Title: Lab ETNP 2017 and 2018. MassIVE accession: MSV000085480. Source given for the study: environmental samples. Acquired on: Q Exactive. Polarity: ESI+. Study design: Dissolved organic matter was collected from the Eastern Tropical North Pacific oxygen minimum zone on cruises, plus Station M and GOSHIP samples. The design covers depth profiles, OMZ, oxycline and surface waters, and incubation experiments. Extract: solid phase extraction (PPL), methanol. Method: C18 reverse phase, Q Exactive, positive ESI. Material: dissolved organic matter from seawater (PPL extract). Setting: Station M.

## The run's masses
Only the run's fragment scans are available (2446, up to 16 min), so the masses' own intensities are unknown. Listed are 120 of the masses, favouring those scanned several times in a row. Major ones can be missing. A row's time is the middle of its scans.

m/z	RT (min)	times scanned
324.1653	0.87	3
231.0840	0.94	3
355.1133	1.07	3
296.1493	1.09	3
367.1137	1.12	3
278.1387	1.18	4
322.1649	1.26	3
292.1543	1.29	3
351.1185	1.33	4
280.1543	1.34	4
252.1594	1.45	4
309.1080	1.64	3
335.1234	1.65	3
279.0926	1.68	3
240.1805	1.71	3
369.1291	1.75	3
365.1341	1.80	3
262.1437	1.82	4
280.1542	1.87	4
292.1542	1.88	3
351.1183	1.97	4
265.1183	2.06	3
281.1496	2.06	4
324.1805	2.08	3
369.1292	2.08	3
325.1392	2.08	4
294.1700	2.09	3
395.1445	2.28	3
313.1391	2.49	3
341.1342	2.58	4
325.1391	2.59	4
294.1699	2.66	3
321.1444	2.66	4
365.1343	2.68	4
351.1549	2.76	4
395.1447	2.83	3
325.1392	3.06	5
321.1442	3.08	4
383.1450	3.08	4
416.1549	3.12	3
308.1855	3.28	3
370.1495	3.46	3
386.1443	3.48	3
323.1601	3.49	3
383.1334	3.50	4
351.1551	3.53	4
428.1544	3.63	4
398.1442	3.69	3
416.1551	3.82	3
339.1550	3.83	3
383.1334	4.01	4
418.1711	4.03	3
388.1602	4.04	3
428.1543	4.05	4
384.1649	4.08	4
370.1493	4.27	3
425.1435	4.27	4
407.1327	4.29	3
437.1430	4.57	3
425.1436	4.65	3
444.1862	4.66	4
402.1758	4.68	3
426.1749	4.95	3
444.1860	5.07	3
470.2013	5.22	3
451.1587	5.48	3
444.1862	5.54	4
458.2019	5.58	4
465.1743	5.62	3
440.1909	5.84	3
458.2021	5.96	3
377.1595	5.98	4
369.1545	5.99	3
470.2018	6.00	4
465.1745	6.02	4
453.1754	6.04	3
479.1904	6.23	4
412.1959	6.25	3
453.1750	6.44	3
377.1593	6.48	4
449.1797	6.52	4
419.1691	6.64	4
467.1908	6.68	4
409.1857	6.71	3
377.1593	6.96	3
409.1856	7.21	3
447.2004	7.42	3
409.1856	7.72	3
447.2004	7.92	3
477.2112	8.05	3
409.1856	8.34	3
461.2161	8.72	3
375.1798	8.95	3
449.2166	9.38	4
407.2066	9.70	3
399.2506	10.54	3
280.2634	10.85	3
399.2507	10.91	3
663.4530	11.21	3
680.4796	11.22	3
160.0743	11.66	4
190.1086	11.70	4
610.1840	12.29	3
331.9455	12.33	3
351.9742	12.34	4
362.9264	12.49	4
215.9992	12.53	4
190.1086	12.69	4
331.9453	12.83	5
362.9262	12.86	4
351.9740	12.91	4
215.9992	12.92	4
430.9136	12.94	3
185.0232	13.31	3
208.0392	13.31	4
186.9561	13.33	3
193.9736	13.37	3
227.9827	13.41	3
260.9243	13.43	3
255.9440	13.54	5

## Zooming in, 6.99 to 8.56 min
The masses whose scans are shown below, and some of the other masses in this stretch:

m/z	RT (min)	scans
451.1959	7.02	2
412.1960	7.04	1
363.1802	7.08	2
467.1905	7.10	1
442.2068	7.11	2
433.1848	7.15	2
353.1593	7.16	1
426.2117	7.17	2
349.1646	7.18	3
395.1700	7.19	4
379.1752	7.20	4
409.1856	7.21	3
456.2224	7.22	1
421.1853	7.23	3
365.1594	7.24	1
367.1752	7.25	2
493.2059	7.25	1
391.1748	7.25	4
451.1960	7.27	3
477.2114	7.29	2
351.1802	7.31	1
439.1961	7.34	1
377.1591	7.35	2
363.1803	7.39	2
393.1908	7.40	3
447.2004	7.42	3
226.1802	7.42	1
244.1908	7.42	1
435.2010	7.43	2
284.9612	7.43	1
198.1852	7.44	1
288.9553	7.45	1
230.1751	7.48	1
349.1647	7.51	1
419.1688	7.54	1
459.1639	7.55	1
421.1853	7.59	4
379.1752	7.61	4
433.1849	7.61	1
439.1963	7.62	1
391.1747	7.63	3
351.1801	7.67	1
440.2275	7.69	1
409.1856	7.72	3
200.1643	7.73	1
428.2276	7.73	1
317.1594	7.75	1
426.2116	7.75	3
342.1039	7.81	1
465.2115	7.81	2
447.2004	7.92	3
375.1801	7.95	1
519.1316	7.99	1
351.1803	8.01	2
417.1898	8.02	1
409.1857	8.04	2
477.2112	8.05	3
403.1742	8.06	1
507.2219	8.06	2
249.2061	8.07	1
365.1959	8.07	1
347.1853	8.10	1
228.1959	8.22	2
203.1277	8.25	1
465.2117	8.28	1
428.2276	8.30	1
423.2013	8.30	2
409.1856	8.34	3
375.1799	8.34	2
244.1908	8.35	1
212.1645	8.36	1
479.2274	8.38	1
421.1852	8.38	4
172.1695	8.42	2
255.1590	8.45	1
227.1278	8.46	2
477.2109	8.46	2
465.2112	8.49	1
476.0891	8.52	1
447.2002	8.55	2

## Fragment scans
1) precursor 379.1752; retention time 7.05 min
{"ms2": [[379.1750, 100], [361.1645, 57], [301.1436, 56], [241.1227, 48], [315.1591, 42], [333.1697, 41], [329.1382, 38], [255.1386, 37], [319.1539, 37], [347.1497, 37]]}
Ion formula C20H27O7+; adduct and structure open. Confidence 1.00.
Peak assignments:
  241.1227 = C16H17O2+
  255.1386 = C17H19O2+
  301.1436 = C18H21O4+ (loss of C2H6O3)
  315.1591 = C19H23O4+ (loss of CH2O2 + H2O)
  319.1539 = C18H23O5+ (loss of C2H4O2)
  329.1382 = C19H21O5+
  333.1697 = C19H25O5+ (loss of CH2O2)
  347.1497 = C19H23O6+ (loss of CH4O)
  361.1645 = C20H25O6+ (loss of H2O)
  379.1750 = C20H27O7+ precursor

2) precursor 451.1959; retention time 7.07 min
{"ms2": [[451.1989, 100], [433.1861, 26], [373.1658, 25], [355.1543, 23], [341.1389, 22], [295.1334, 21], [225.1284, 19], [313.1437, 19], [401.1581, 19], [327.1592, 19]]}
Ion formula C23H31O9+; adduct and structure open. Confidence 0.99.
Peak assignments:
  225.1284 = C16H17O+
  313.1437 = C19H21O4+
  327.1592 = C20H23O4+
  341.1389 = C20H21O5+
  355.1543 = C21H23O5+
  433.1861 = C23H29O8+ (loss of H2O)
  451.1989 = C23H31O9+ precursor

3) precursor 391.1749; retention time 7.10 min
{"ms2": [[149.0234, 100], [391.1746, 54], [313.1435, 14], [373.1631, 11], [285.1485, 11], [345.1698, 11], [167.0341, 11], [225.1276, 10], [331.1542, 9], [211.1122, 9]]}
Ion formula C21H27O7+; adduct and structure open. Confidence 1.00.
Peak assignments:
  149.0234 = C8H5O3+
  167.0341 = C8H7O4+
  211.1122 = C15H15O+
  225.1276 = C16H17O+
  285.1485 = C18H21O3+
  313.1435 = C19H21O4+ (loss of C2H6O3)
  331.1542 = C19H23O5+ (loss of C2H4O2)
  345.1698 = C20H25O5+ (loss of CH2O2)
  391.1746 = C21H27O7+ precursor

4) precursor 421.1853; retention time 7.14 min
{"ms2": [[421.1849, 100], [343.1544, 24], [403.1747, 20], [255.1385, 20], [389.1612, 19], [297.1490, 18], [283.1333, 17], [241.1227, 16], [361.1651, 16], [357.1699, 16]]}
Likely formula C22H28O8 ([M+H]+, ion C22H29O8+). Confidence 0.92.
Peak assignments:
  241.1227 = C16H17O2+
  255.1385 = C17H19O2+
  283.1333 = C18H19O3+
  297.1490 = C19H21O3+
  343.1544 = C20H23O5+ (loss of C2H6O3)
  357.1699 = C21H25O5+ (loss of CH2O2 + H2O)
  361.1651 = C20H25O6+ (loss of C2H4O2)
  403.1747 = C22H27O7+ (loss of H2O)
  421.1849 = C22H29O8+ precursor

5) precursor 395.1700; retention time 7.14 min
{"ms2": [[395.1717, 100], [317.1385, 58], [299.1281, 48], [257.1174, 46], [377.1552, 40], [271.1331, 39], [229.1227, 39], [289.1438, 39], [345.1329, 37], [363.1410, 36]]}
Likely formula C20H26O8 ([M+H]+, ion C20H27O8+). Confidence 0.93.
Peak assignments:
  229.1227 = C15H17O2+
  257.1174 = C16H17O3+
  271.1331 = C17H19O3+
  289.1438 = C17H21O4+
  299.1281 = C18H19O4+
  317.1385 = C18H21O5+ (loss of C2H6O3)
  345.1329 = C19H21O6+
  395.1717 = C20H27O8+ precursor

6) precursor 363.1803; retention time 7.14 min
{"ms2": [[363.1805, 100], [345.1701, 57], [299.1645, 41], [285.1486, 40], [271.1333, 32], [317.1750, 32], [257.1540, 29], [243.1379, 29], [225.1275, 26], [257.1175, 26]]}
Ion formula C20H27O6+; adduct and structure open. Confidence 1.00.
Peak assignments:
  225.1275 = C16H17O+
  243.1379 = C16H19O2+
  257.1175 = C16H17O3+
  257.1540 = C17H21O2+
  271.1333 = C17H19O3+ (loss of C3H8O3)
  285.1486 = C18H21O3+ (loss of C2H6O3)
  299.1645 = C19H23O3+ (loss of CH2O2 + H2O)
  317.1750 = C19H25O4+ (loss of CH2O2)
  345.1701 = C20H25O5+ (loss of H2O)
  363.1805 = C20H27O6+ precursor

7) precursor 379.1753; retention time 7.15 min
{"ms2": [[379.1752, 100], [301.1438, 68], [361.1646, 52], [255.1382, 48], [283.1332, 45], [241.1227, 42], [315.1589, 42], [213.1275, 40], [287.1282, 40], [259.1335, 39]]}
Ion formula C20H27O7+; adduct and structure open. Confidence 1.00.
Peak assignments:
  213.1275 = C15H17O+
  241.1227 = C16H17O2+
  255.1382 = C17H19O2+
  259.1335 = C16H19O3+
  283.1332 = C18H19O3+
  287.1282 = C17H19O4+ (loss of C3H8O3)
  301.1438 = C18H21O4+ (loss of C2H6O3)
  315.1589 = C19H23O4+ (loss of CH2O2 + H2O)
  361.1646 = C20H25O6+ (loss of H2O)
  379.1752 = C20H27O7+ precursor

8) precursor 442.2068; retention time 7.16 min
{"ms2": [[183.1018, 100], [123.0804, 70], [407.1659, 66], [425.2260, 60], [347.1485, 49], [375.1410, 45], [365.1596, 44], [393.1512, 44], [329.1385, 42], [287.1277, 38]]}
Likely formula C21H28O9 ([M+NH4]+, ion C21H32NO9+). Confidence 0.95.
Peak assignments:
  123.0804 = C8H11O+
  183.1018 = C10H15O3+
  329.1385 = C19H21O5+
  347.1485 = C19H23O6+
  365.1596 = C19H25O7+ (loss of C2H7NO2)

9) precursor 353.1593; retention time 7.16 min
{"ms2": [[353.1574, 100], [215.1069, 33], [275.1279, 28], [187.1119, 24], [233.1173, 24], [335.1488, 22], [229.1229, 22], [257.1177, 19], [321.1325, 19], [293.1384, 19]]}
Likely formula C18H24O7 ([M+H]+, ion C18H25O7+). Confidence 0.88.
Peak assignments:
  187.1119 = C13H15O+
  215.1069 = C14H15O2+
  229.1229 = C15H17O2+
  233.1173 = C14H17O3+
  257.1177 = C16H17O3+
  275.1279 = C16H19O4+ (loss of C2H6O3)
  293.1384 = C16H21O5+ (loss of C2H4O2)
  321.1325 = C17H21O6+ (loss of CH4O)
  335.1488 = C18H23O6+ (loss of H2O)
  353.1574 = C18H25O7+ precursor

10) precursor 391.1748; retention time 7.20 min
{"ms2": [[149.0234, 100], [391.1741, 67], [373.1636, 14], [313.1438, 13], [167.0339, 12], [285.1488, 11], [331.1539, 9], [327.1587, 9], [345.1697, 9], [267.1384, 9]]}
Ion formula C21H27O7+; adduct and structure open. Confidence 1.00.
Peak assignments:
  149.0234 = C8H5O3+
  167.0339 = C8H7O4+
  267.1384 = C18H19O2+
  285.1488 = C18H21O3+
  313.1438 = C19H21O4+ (loss of C2H6O3)
  327.1587 = C20H23O4+ (loss of CH2O2 + H2O)
  331.1539 = C19H23O5+ (loss of C2H4O2)
  345.1697 = C20H25O5+ (loss of CH2O2)
  373.1636 = C21H25O6+ (loss of H2O)
  391.1741 = C21H27O7+ precursor

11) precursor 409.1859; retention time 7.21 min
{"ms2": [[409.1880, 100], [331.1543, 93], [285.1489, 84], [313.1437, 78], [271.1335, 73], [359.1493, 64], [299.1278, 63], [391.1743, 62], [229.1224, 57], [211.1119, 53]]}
Ion formula C21H29O8+; adduct and structure open. Confidence 1.00.
Peak assignments:
  211.1119 = C15H15O+
  229.1224 = C15H17O2+
  271.1335 = C17H19O3+
  285.1489 = C18H21O3+
  299.1278 = C18H19O4+
  313.1437 = C19H21O4+
  331.1543 = C19H23O5+ (loss of C2H6O3)
  359.1493 = C20H23O6+
  391.1743 = C21H27O7+ (loss of H2O)
  409.1880 = C21H29O8+ precursor

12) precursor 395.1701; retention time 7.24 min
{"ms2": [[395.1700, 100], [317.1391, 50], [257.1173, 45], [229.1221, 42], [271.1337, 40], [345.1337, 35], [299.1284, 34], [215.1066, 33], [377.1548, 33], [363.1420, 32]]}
Likely formula C20H26O8 ([M+H]+, ion C20H27O8+). Confidence 0.95.
Peak assignments:
  215.1066 = C14H15O2+
  229.1221 = C15H17O2+
  257.1173 = C16H17O3+
  271.1337 = C17H19O3+
  299.1284 = C18H19O4+
  317.1391 = C18H21O5+ (loss of C2H6O3)
  345.1337 = C19H21O6+
  395.1700 = C20H27O8+ precursor

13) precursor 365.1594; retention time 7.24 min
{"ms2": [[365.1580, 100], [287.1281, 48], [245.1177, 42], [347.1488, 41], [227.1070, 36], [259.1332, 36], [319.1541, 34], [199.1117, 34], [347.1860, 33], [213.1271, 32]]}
Ion formula C19H25O7+; adduct and structure open. Confidence 1.00.
Peak assignments:
  199.1117 = C14H15O+
  213.1271 = C15H17O+
  227.1070 = C15H15O2+
  245.1177 = C15H17O3+
  259.1332 = C16H19O3+
  287.1281 = C17H19O4+ (loss of C2H6O3)
  319.1541 = C18H23O5+ (loss of CH2O2)
  347.1488 = C19H23O6+ (loss of H2O)
  365.1580 = C19H25O7+ precursor

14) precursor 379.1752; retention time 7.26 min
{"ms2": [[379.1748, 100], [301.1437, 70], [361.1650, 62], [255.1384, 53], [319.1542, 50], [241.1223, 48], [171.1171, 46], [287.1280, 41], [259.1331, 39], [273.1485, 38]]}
Likely formula C20H26O7 ([M+H]+, ion C20H27O7+). Confidence 0.90.
Peak assignments:
  171.1171 = C13H15+
  241.1223 = C16H17O2+
  255.1384 = C17H19O2+
  259.1331 = C16H19O3+
  273.1485 = C17H21O3+
  287.1280 = C17H19O4+ (loss of C3H8O3)
  301.1437 = C18H21O4+ (loss of C2H6O3)
  319.1542 = C18H23O5+ (loss of C2H4O2)
  361.1650 = C20H25O6+ (loss of H2O)
  379.1748 = C20H27O7+ precursor

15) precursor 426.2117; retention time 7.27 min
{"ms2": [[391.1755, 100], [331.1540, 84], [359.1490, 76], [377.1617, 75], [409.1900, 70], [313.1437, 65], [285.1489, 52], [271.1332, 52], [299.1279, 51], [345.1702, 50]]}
Likely formula C21H28O8 ([M+NH4]+, ion C21H32NO8+). Confidence 0.96.
Peak assignments:
  285.1489 = C18H21O3+
  299.1279 = C18H19O4+
  313.1437 = C19H21O4+
  331.1540 = C19H23O5+
  345.1702 = C20H25O5+
  359.1490 = C20H23O6+
  391.1755 = C21H27O7+ (loss of H2O + NH3)

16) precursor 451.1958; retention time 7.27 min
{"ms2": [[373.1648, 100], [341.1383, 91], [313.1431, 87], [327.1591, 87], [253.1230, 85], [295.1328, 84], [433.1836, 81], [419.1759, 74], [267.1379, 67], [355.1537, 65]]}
Ion formula C23H31O9+; adduct and structure open. Confidence 0.99.
Peak assignments:
  253.1230 = C17H17O2+
  267.1379 = C18H19O2+
  313.1431 = C19H21O4+
  327.1591 = C20H23O4+
  341.1383 = C20H21O5+
  355.1537 = C21H23O5+
  373.1648 = C21H25O6+ (loss of C2H6O3)

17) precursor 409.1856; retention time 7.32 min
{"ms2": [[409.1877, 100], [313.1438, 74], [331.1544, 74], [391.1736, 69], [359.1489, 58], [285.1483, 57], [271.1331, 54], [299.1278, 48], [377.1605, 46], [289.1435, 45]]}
Comes out with scan 15, and the two masses fit one molecule, C21H28O8, as [M+NH4]+ there and [M+H]+ here. That would make the ion C21H29O8+.
Peak assignments:
  271.1331 = C17H19O3+
  285.1483 = C18H21O3+
  289.1435 = C17H21O4+
  299.1278 = C18H19O4+
  313.1438 = C19H21O4+
  331.1544 = C19H23O5+ (loss of C2H6O3)
  359.1489 = C20H23O6+
  377.1605 = C20H25O7+ (loss of CH4O)
  409.1877 = C21H29O8+ precursor

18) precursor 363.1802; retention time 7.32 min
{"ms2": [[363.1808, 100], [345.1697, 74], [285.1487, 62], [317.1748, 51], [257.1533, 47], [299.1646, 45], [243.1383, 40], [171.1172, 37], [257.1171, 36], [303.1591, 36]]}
Ion formula C20H27O6+; adduct and structure open. Confidence 1.00.
Peak assignments:
  171.1172 = C13H15+
  243.1383 = C16H19O2+
  257.1171 = C16H17O3+
  257.1533 = C17H21O2+
  285.1487 = C18H21O3+ (loss of C2H6O3)
  299.1646 = C19H23O3+ (loss of CH2O2 + H2O)
  303.1591 = C18H23O4+ (loss of C2H4O2)
  317.1748 = C19H25O4+ (loss of CH2O2)
  345.1697 = C20H25O5+ (loss of H2O)
  363.1808 = C20H27O6+ precursor

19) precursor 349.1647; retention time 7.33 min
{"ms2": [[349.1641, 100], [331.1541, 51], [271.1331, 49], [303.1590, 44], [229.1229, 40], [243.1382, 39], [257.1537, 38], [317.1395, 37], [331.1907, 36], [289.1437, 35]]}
Ion formula C19H25O6+; adduct and structure open. Confidence 1.00.
Peak assignments:
  229.1229 = C15H17O2+
  243.1382 = C16H19O2+
  257.1537 = C17H21O2+ (loss of C2H4O4)
  271.1331 = C17H19O3+ (loss of C2H6O3)
  289.1437 = C17H21O4+ (loss of C2H4O2)
  303.1590 = C18H23O4+ (loss of CH2O2)
  331.1541 = C19H23O5+ (loss of H2O)
  349.1641 = C19H25O6+ precursor

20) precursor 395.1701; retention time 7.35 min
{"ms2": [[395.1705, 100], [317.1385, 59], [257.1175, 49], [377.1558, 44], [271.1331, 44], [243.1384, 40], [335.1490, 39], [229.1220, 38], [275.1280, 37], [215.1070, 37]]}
Likely formula C20H26O8 ([M+H]+, ion C20H27O8+). Confidence 0.96.
Peak assignments:
  215.1070 = C14H15O2+
  229.1220 = C15H17O2+
  243.1384 = C16H19O2+
  257.1175 = C16H17O3+
  271.1331 = C17H19O3+
  275.1280 = C16H19O4+
  317.1385 = C18H21O5+ (loss of C2H6O3)
  335.1490 = C18H23O6+ (loss of C2H4O2)
  395.1705 = C20H27O8+ precursor

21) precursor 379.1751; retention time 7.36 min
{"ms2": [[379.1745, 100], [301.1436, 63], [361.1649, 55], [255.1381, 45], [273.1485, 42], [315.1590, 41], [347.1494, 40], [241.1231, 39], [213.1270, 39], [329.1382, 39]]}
Ion formula C20H27O7+; adduct and structure open. Confidence 1.00.
Peak assignments:
  213.1270 = C15H17O+
  241.1231 = C16H17O2+
  255.1381 = C17H19O2+
  273.1485 = C17H21O3+
  301.1436 = C18H21O4+ (loss of C2H6O3)
  315.1590 = C19H23O4+ (loss of CH2O2 + H2O)
  329.1382 = C19H21O5+
  347.1494 = C19H23O6+ (loss of CH4O)
  361.1649 = C20H25O6+ (loss of H2O)
  379.1745 = C20H27O7+ precursor

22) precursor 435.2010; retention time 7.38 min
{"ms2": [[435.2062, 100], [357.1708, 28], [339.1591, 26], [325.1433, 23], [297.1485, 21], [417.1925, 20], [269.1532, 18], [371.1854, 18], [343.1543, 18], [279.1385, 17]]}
Likely formula C23H30O8 ([M+H]+, ion C23H31O8+). Confidence 0.94. Likely class: Prenol lipids.
Peak assignments:
  269.1532 = C18H21O2+
  297.1485 = C19H21O3+
  325.1433 = C20H21O4+
  339.1591 = C21H23O4+
  343.1543 = C20H23O5+ (loss of C3H8O3)
  357.1708 = C21H25O5+ (loss of C2H6O3)
  371.1854 = C22H27O5+ (loss of CH2O2 + H2O)
  435.2062 = C23H31O8+ precursor

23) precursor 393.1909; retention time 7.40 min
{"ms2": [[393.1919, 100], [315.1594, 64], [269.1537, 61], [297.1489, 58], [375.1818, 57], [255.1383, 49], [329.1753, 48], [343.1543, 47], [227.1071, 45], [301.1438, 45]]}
Likely formula C21H28O7 ([M+H]+, ion C21H29O7+). Confidence 0.91.
Peak assignments:
  227.1071 = C15H15O2+
  255.1383 = C17H19O2+
  269.1537 = C18H21O2+
  297.1489 = C19H21O3+
  301.1438 = C18H21O4+ (loss of C3H8O3)
  315.1594 = C19H23O4+ (loss of C2H6O3)
  329.1753 = C20H25O4+ (loss of CH2O2 + H2O)
  343.1543 = C20H23O5+
  393.1919 = C21H29O7+ precursor

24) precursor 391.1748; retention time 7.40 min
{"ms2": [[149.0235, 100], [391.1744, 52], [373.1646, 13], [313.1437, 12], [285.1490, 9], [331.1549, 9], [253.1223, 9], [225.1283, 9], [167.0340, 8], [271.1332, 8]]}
Ion formula C21H27O7+; adduct and structure open. Confidence 1.00.
Peak assignments:
  149.0235 = C8H5O3+
  167.0340 = C8H7O4+
  225.1283 = C16H17O+
  253.1223 = C17H17O2+
  271.1332 = C17H19O3+
  285.1490 = C18H21O3+
  313.1437 = C19H21O4+ (loss of C2H6O3)
  331.1549 = C19H23O5+ (loss of C2H4O2)
  373.1646 = C21H25O6+ (loss of H2O)
  391.1744 = C21H27O7+ precursor

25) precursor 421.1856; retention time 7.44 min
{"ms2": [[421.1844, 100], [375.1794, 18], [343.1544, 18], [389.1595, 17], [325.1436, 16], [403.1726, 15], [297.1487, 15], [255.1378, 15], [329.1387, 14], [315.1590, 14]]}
Likely formula C22H28O8 ([M+H]+, ion C22H29O8+). Confidence 0.90.
Peak assignments:
  255.1378 = C17H19O2+
  297.1487 = C19H21O3+
  315.1590 = C19H23O4+
  325.1436 = C20H21O4+
  329.1387 = C19H21O5+ (loss of C3H8O3)
  343.1544 = C20H23O5+ (loss of C2H6O3)
  375.1794 = C21H27O6+ (loss of CH2O2)
  389.1595 = C21H25O7+ (loss of CH4O)
  421.1844 = C22H29O8+ precursor

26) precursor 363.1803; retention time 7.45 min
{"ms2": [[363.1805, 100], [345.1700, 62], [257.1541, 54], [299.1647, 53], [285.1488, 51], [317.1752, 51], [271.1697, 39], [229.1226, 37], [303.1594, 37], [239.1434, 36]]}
Likely formula C20H26O6 ([M+H]+, ion C20H27O6+). Confidence 0.91.
Peak assignments:
  229.1226 = C15H17O2+
  239.1434 = C17H19O+
  257.1541 = C17H21O2+
  271.1697 = C18H23O2+ (loss of C2H4O4)
  285.1488 = C18H21O3+ (loss of C2H6O3)
  299.1647 = C19H23O3+ (loss of CH2O2 + H2O)
  303.1594 = C18H23O4+ (loss of C2H4O2)
  317.1752 = C19H25O4+ (loss of CH2O2)
  345.1700 = C20H25O5+ (loss of H2O)
  363.1805 = C20H27O6+ precursor

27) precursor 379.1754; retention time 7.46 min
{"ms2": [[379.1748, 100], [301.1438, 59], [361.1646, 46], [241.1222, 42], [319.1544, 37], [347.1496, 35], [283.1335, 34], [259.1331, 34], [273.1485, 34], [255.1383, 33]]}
Likely formula C20H26O7 ([M+H]+, ion C20H27O7+). Confidence 0.90.
Peak assignments:
  241.1222 = C16H17O2+
  255.1383 = C17H19O2+
  259.1331 = C16H19O3+
  273.1485 = C17H21O3+
  283.1335 = C18H19O3+
  301.1438 = C18H21O4+ (loss of C2H6O3)
  319.1544 = C18H23O5+ (loss of C2H4O2)
  347.1496 = C19H23O6+ (loss of CH4O)
  361.1646 = C20H25O6+ (loss of H2O)
  379.1748 = C20H27O7+ precursor

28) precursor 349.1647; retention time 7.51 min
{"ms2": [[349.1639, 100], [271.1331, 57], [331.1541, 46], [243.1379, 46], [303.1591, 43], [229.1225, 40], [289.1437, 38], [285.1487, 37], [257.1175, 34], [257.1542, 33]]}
Ion formula C19H25O6+; adduct and structure open. Confidence 1.00.
Peak assignments:
  229.1225 = C15H17O2+
  243.1379 = C16H19O2+
  257.1175 = C16H17O3+ (loss of C3H8O3)
  257.1542 = C17H21O2+ (loss of C2H4O4)
  271.1331 = C17H19O3+ (loss of C2H6O3)
  285.1487 = C18H21O3+ (loss of CH2O2 + H2O)
  289.1437 = C17H21O4+ (loss of C2H4O2)
  303.1591 = C18H23O4+ (loss of CH2O2)
  331.1541 = C19H23O5+ (loss of H2O)
  349.1639 = C19H25O6+ precursor

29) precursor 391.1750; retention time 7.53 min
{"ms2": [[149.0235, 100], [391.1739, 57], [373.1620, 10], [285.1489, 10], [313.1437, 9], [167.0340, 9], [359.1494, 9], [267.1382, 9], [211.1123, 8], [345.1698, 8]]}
Ion formula C21H27O7+; adduct and structure open. Confidence 1.00.
Peak assignments:
  149.0235 = C8H5O3+
  167.0340 = C8H7O4+
  211.1123 = C15H15O+
  267.1382 = C18H19O2+
  285.1489 = C18H21O3+
  313.1437 = C19H21O4+ (loss of C2H6O3)
  345.1698 = C20H25O5+ (loss of CH2O2)
  359.1494 = C20H23O6+ (loss of CH4O)
  391.1739 = C21H27O7+ precursor

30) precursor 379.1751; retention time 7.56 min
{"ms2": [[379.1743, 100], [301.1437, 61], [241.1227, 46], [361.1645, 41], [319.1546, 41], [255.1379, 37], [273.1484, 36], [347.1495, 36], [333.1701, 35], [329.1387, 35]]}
Likely formula C20H26O7 ([M+H]+, ion C20H27O7+). Confidence 0.91.
Peak assignments:
  241.1227 = C16H17O2+
  255.1379 = C17H19O2+
  273.1484 = C17H21O3+
  301.1437 = C18H21O4+ (loss of C2H6O3)
  319.1546 = C18H23O5+ (loss of C2H4O2)
  329.1387 = C19H21O5+
  333.1701 = C19H25O5+ (loss of CH2O2)
  347.1495 = C19H23O6+ (loss of CH4O)
  361.1645 = C20H25O6+ (loss of H2O)
  379.1743 = C20H27O7+ precursor

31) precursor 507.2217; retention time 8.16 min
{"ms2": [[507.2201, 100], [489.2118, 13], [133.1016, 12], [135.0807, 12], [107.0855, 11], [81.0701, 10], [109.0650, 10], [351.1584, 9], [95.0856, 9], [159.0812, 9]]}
Best ion formula, uncertain: C26H35O10+. Confidence 0.89.
Peak assignments:
  81.0701 = C6H9+
  95.0856 = C7H11+
  107.0855 = C8H11+
  109.0650 = C7H9O+
  133.1016 = C10H13+
  135.0807 = C9H11O+
  159.0812 = C11H11O+
  489.2118 = C26H33O9+ (loss of H2O)
  507.2201 = C26H35O10+ precursor
Chance of each structure for C26H34O10 [M+H]+:
  19% limonoic acid, CC1(C)OC(CC(=O)O)C2(CO)C1CC(=O)C1(C)C2CCC(C)(C(O)c2ccoc2)C12OC2C(=O)O
  3% Isolimonic acid, CC1(C)OCC2(C(O)CC(=O)O)C1CC(=O)C1(C)C2CCC(C)(C(O)c2ccoc2)C12OC2C(=O)O
  78% none of these

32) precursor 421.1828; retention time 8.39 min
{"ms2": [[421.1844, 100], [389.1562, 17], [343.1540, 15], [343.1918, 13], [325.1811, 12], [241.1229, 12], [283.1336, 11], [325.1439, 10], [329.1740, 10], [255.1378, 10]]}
Best ion formula, uncertain: C20H30NaO8+. The call may need more than this one scan. Confidence 0.52.
Peak assignments:
  255.1378 = C17H19O2+
  283.1336 = C18H19O3+
  325.1439 = C20H21O4+
  329.1740 = C20H25O4+
  343.1540 = C20H23O5+
  389.1562 = C19H26NaO7+ (loss of CH4O)
  421.1844 = C20H30NaO8+ precursor
Chance of each structure for C20H30O8 [M+Na]+:
  8% bis[2-(2-ethoxyethoxy)ethyl] benzene-1,2-dicarboxylate, CCOCCOCCOC(=O)c1ccccc1C(=O)OCCOCCOCC
  4% bis[2-(2-ethoxyethoxy)ethyl] benzene-1,3-dicarboxylate, CCOCCOCCOC(=O)c1cccc(C(=O)OCCOCCOCC)c1
  4% bis[2-(2-ethoxyethoxy)ethyl] benzene-1,4-dicarboxylate, CCOCCOCCOC(=O)c1ccc(C(=O)OCCOCCOCC)cc1
  84% none of these

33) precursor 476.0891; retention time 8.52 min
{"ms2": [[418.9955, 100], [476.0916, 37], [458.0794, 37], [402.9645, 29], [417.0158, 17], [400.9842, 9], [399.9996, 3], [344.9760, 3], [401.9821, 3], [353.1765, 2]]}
Mass differences fit H2O to 458.0794, C3H9N to 417.0158. No confident formula. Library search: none.

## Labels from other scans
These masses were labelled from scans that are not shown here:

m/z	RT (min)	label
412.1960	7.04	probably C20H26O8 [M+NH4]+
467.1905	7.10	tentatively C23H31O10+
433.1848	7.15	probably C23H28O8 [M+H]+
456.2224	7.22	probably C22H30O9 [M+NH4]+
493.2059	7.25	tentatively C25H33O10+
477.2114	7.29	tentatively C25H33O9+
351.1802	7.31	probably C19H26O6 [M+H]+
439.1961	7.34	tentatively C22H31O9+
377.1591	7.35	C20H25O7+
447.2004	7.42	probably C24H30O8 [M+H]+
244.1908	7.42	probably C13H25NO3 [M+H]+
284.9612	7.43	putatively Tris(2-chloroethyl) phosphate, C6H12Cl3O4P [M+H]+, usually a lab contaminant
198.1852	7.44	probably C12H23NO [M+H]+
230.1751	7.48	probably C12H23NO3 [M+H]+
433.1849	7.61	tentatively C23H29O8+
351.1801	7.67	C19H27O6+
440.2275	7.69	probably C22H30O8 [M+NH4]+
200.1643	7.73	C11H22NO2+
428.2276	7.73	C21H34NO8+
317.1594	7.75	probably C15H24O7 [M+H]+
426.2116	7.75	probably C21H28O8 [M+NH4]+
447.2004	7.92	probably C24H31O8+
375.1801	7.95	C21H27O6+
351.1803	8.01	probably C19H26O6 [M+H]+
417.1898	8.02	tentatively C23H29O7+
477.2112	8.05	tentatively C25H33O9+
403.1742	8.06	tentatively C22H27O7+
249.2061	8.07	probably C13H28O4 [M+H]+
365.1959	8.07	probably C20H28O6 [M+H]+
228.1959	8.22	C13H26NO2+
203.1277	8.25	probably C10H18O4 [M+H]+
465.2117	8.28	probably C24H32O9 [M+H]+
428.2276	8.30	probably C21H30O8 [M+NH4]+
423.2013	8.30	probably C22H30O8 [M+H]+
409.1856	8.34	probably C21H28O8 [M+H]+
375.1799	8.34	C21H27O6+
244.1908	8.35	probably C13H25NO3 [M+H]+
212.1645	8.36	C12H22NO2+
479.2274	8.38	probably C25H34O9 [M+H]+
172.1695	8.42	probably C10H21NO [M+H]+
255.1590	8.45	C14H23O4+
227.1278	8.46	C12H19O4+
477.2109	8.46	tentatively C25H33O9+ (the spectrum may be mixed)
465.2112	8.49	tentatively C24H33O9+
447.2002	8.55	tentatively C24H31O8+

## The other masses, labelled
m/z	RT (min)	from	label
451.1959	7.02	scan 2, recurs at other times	C23H31O9+ (perhaps background, or a peak's tail)
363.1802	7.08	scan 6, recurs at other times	C20H27O6+ (perhaps background, or a peak's tail)
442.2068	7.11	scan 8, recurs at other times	probably C21H28O9 [M+NH4]+ (perhaps background, or a peak's tail)
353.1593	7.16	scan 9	probably C18H24O7 [M+H]+
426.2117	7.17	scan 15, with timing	probably [M+NH4]+ of the molecule that gives 409.1856 (C21H28O8)
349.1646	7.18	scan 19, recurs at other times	C19H25O6+ (perhaps background, or a peak's tail)
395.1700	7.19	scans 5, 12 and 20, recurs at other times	probably C20H26O8 [M+H]+ (perhaps background, or a peak's tail)
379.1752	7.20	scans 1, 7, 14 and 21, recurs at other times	probably C20H26O7 [M+H]+ (perhaps background, or a peak's tail)
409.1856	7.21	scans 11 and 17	probably C21H28O8 [M+H]+
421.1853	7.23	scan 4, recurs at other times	probably C22H28O8 [M+H]+ (perhaps background, or a peak's tail)
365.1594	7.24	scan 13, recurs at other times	C19H25O7+ (perhaps background, or a peak's tail)
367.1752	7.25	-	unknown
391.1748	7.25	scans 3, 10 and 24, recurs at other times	C21H27O7+ (perhaps background, or a peak's tail)
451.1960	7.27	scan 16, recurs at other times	C23H31O9+ (perhaps background, or a peak's tail)
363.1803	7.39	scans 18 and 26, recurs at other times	probably C20H26O6 [M+H]+ (perhaps background, or a peak's tail)
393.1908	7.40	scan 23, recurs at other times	probably C21H28O7 [M+H]+ (perhaps background, or a peak's tail)
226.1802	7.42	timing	probably [M+H-H2O]+ of the molecule that gives 244.1908 (C13H25NO3)
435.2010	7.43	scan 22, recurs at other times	probably C23H30O8 [M+H]+ (perhaps background, or a peak's tail)
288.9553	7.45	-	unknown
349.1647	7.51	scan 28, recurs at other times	C19H25O6+ (perhaps background, or a peak's tail)
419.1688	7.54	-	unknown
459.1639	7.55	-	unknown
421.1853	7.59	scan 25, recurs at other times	probably C22H28O8 [M+H]+ (perhaps background, or a peak's tail)
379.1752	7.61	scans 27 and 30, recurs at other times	probably C20H26O7 [M+H]+ (perhaps background, or a peak's tail)
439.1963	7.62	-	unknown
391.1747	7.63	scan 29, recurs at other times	C21H27O7+ (perhaps background, or a peak's tail)
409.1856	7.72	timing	probably [M+H]+ of the molecule that gives 426.2116 (C21H28O8)
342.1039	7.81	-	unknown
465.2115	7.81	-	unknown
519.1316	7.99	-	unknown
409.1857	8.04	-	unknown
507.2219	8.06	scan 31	tentatively C26H35O10+
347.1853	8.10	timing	probably [M+H-H2O]+ of the molecule that gives 365.1959 (C20H28O6)
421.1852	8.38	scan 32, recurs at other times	tentatively C20H30NaO8+ (perhaps background, or a peak's tail)
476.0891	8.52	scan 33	unknown

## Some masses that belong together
- At 7.21 min, 2 masses probably come from one molecule, C21H28O8: 409.1856 [M+H]+ and 426.2117 [M+NH4]+.
- At 7.42 min, 2 masses probably come from one molecule, C13H25NO3: 244.1908 [M+H]+ and 226.1802 [M+H-H2O]+.
- At 7.75 min, 2 masses probably come from one molecule, C21H28O8: 426.2116 [M+NH4]+ and 409.1856 [M+H]+.
- At 8.07 min, 2 masses probably come from one molecule, C20H28O6: 365.1959 [M+H]+ and 347.1853 [M+H-H2O]+.